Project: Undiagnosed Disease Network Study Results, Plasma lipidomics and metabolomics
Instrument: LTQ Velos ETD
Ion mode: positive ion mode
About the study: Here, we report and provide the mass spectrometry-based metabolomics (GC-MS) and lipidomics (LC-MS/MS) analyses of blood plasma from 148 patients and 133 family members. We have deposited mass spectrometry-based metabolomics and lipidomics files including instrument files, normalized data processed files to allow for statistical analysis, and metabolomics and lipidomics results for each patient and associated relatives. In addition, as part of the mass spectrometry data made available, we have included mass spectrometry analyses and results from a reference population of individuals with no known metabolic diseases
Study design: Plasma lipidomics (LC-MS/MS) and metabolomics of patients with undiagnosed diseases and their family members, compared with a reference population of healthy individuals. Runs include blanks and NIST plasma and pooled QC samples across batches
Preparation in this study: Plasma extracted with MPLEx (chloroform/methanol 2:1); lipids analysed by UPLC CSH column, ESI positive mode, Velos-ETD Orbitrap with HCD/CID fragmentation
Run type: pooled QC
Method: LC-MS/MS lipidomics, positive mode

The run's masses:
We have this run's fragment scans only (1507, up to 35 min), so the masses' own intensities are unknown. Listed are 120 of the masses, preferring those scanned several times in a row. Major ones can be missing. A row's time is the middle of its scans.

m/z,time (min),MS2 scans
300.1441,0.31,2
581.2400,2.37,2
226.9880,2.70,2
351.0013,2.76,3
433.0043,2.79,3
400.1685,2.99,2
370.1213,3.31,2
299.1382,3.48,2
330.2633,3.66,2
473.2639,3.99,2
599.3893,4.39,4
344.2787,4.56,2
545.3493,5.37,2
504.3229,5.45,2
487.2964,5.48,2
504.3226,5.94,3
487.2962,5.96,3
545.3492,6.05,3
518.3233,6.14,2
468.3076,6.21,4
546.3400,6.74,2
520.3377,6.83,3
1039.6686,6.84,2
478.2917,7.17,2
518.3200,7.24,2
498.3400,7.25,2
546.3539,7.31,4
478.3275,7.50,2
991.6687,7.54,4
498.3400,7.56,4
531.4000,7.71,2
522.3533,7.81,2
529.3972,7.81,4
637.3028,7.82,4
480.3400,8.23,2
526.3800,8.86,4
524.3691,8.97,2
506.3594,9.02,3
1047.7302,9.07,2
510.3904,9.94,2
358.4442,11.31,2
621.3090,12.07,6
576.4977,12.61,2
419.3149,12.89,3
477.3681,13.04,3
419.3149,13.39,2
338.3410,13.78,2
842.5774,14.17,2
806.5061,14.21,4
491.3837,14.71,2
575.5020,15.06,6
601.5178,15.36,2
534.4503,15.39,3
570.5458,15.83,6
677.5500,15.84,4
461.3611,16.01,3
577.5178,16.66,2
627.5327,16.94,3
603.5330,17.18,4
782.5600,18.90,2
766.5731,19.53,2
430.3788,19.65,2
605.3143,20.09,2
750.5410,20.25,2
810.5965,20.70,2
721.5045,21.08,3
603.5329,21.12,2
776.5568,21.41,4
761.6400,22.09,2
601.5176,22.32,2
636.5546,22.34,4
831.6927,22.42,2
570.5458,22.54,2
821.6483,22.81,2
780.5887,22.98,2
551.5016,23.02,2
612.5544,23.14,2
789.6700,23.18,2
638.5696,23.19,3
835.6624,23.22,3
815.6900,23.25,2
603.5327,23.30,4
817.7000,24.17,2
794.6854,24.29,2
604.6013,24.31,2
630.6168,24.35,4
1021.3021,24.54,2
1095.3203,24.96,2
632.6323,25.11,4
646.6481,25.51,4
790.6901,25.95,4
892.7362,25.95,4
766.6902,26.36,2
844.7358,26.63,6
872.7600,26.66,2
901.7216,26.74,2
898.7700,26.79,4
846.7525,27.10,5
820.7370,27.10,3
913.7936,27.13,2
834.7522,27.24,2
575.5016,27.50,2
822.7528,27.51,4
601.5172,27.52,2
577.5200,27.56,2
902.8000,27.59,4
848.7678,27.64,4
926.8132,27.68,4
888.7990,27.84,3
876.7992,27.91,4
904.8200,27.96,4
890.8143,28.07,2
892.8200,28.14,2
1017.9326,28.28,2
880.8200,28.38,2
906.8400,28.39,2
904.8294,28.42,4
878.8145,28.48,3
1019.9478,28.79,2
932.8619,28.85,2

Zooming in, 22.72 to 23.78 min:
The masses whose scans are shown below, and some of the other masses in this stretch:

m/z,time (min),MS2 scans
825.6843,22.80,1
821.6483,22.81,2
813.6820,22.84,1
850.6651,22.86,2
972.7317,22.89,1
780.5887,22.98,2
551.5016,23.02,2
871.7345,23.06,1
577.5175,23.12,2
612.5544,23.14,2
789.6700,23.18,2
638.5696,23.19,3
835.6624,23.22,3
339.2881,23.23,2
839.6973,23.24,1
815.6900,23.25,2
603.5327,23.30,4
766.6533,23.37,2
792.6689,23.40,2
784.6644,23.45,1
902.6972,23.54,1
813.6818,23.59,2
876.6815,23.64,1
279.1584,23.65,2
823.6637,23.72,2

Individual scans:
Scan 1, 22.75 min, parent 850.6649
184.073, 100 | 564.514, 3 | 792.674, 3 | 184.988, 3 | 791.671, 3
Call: Lipid: PC O-42:5 (C50H92NO7P, [M+H]+).
Assigned peaks: 184.073 = C5H15NO4P+

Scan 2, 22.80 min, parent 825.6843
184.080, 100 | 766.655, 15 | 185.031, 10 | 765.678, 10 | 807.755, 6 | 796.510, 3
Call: Best ion formula, uncertain: C48H94N2O6P+. This scan alone may not settle the call.

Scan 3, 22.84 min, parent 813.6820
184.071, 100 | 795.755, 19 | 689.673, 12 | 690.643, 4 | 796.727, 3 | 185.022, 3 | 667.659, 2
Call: Composition C47H94N2O6P+; not identified further.

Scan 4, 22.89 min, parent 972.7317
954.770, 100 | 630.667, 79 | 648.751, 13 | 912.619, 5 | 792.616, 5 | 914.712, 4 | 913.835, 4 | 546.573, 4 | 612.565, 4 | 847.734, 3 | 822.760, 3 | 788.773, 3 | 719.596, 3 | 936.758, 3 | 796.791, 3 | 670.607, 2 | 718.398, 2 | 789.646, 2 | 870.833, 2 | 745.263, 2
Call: Composition C54H102NO13+; not identified further. This scan alone may not settle the call.

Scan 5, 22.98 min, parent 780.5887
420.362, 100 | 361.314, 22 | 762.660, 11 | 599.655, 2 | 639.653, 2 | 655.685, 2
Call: Best ion formula, uncertain: C45H83NO7P+. Confidence 0.88. Likely class: Glycerophospholipids. This scan alone may not settle the call.

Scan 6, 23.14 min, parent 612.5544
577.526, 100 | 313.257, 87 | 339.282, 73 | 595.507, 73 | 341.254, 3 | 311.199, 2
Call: Composition C37H74NO5+; not identified further. Much of the strong signal is not assigned to this ion.

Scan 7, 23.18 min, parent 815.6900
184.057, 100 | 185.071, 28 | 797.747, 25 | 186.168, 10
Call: Best ion formula, uncertain: C47H94N2O6P+. What was isolated is the M+2 isotope of that ion.

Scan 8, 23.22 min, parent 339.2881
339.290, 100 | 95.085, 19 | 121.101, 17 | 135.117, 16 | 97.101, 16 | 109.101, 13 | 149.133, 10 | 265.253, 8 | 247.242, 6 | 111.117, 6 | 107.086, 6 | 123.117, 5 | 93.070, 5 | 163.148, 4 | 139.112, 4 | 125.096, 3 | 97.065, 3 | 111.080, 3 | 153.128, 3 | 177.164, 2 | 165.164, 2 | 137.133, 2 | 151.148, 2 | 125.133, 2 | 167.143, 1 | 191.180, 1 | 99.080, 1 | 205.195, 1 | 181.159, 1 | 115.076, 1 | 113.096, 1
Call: Composition C21H39O3+; not identified further. Confidence 1.00.
Assigned peaks: 93.070 = C7H9+ | 95.085 = C7H11+ | 97.065 = C6H9O+ | 97.101 = C7H13+ | 99.080 = C6H11O+ | 107.086 = C8H11+ | 109.101 = C8H13+ | 111.080 = C7H11O+ | 111.117 = C8H15+ | 121.101 = C9H13+ | 123.117 = C9H15+ | 125.096 = C8H13O+ | 125.133 = C9H17+ | 135.117 = C10H15+ | 137.133 = C10H17+ | 139.112 = C9H15O+ | 149.133 = C11H17+ | 151.148 = C11H19+ | 153.128 = C10H17O+ | 163.148 = C12H19+ | 165.164 = C12H21+ | 167.143 = C11H19O+ | 177.164 = C13H21+ | 191.180 = C14H23+ | 205.195 = C15H25+ | 247.242 = C18H31+ | 265.253 = C18H33O+ | 339.290 = C21H39O3+ (precursor)

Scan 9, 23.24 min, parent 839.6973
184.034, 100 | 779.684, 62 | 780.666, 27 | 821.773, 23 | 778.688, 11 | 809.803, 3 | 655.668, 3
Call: Best ion formula, uncertain: C49H96N2O6P+. This scan alone may not settle the call. Much of the strong signal is not assigned to this ion.

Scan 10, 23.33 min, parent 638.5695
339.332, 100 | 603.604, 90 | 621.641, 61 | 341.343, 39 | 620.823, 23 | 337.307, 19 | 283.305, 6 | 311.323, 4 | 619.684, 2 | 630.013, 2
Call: Best ion formula, uncertain: C39H76NO5+. This scan alone may not settle the call. Much of the strong signal is not assigned to this ion.

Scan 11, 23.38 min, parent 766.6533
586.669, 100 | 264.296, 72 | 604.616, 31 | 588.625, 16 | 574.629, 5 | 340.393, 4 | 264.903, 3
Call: Composition C46H88NO7+; not identified further. This scan alone may not settle the call. Much of the strong signal is not assigned to this ion.

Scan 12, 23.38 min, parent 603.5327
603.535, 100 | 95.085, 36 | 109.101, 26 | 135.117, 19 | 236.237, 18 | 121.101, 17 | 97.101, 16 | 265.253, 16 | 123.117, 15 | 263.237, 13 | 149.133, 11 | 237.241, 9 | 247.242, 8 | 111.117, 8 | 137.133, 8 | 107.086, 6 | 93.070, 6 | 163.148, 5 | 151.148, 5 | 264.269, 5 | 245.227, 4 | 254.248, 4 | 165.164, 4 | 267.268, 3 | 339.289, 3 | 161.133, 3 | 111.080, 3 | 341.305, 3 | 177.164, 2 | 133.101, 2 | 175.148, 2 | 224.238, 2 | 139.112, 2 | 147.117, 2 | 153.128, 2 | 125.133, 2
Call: Ion C39H71O4+, likely [M+H-H2O]+ of C39H72O5; structure open. Confidence 0.87. Likely class: Glycerolipids.
Assigned peaks: 93.070 = C7H9+ | 95.085 = C7H11+ | 97.101 = C7H13+ | 107.086 = C8H11+ | 109.101 = C8H13+ | 111.080 = C7H11O+ | 111.117 = C8H15+ | 121.101 = C9H13+ | 123.117 = C9H15+ | 125.133 = C9H17+ | 133.101 = C10H13+ | 135.117 = C10H15+ | 137.133 = C10H17+ | 139.112 = C9H15O+ | 147.117 = C11H15+ | 149.133 = C11H17+ | 151.148 = C11H19+ | 153.128 = C10H17O+ | 161.133 = C12H17+ | 163.148 = C12H19+ | 165.164 = C12H21+ | 175.148 = C13H19+ | 177.164 = C13H21+ | 245.227 = C18H29+ | 247.242 = C18H31+ | 263.237 = C18H31O+ | 265.253 = C18H33O+ | 267.268 = C18H35O+ | 339.289 = C21H39O3+ | 341.305 = C21H41O3+ | 603.535 = C39H71O4+ (precursor)

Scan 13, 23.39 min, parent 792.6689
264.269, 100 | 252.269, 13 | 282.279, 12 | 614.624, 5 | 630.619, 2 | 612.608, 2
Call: Probably HexCer 42:2;O2, C48H91NO8, as [M+H-H2O]+. Confidence 0.82.
Assigned peaks: 252.269 = C17H34N+ | 264.269 = C18H34N+ | 282.279 = C18H36NO+ | 614.624 = C42H80NO+

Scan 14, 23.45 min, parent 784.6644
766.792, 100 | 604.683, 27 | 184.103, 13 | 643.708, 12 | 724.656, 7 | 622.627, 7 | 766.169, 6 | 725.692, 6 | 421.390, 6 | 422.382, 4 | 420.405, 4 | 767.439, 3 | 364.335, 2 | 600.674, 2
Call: Best ion formula, uncertain: C46H90NO8+. This scan alone may not settle the call. Much of the strong signal is not assigned to this ion.

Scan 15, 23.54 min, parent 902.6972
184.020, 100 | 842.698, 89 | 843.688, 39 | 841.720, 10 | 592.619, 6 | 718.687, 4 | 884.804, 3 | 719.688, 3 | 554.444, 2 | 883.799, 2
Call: Best ion formula, uncertain: C54H97NO7P+. This scan alone may not settle the call.

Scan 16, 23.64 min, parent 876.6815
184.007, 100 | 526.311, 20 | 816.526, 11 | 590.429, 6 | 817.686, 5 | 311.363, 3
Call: Best ion formula, uncertain: C52H95NO7P+. This scan alone may not settle the call. Confidence 0.75.
Assigned peaks: 817.686 = C51H94O5P+

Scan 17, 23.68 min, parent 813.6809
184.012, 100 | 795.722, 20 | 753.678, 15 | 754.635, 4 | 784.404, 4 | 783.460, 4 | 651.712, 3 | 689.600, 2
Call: Best ion formula, uncertain: C47H94N2O6P+. This scan alone may not settle the call.

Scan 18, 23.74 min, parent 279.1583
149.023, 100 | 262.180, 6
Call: Ion C16H23O4+, likely [M+H]+ of C16H22O4; structure open. Confidence 0.77. Likely class: Benzene and substituted derivatives.
Structure candidates for C16H22O4 [M+H]+, most likely first: 27% Dibutyl phthalate, CCCCOC(=O)c1ccccc1C(=O)OCCCC | 6% Diisobutyl phthalate, CC(C)COC(=O)c1ccccc1C(=O)OCC(C)C | 6% Octyl hydrogen phthalate, CCCCCCCCOC(=O)c1ccccc1C(=O)O | 61% none of these
Assigned peaks: 149.023 = C8H5O3+

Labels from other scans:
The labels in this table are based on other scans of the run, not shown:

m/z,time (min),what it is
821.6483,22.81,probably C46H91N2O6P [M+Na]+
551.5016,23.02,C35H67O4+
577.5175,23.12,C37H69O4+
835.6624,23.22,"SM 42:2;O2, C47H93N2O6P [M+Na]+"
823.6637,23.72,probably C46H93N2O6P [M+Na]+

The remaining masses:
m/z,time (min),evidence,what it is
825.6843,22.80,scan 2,tentatively C48H94N2O6P+
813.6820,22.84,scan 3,probably C47H94N2O6P+
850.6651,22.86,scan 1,"PC O-42:5, C50H92NO7P [M+H]+"
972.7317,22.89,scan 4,probably C54H102NO13+
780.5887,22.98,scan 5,tentatively C45H83NO7P+
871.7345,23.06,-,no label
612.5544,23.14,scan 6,probably C37H74NO5+ (the spectrum may be mixed)
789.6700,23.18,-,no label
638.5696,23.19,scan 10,tentatively C39H76NO5+ (the spectrum may be mixed)
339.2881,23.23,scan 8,C21H39O3+
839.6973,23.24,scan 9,tentatively C49H96N2O6P+ (the spectrum may be mixed)
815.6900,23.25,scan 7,perhaps an isotope peak of C47H94N2O6P+
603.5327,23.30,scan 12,probably C39H72O5 [M+H-H2O]+
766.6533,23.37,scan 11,probably C46H88NO7+ (the spectrum may be mixed)
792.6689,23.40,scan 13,"likely HexCer 42:2;O2, C48H91NO8 [M+H-H2O]+"
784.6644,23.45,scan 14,tentatively C46H90NO8+ (the spectrum may be mixed)
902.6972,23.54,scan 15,tentatively C54H97NO7P+
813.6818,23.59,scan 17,tentatively C47H94N2O6P+
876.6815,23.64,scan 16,tentatively C52H95NO7P+
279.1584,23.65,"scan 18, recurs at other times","probably C16H22O4 [M+H]+ (perhaps background, or a peak's tail)"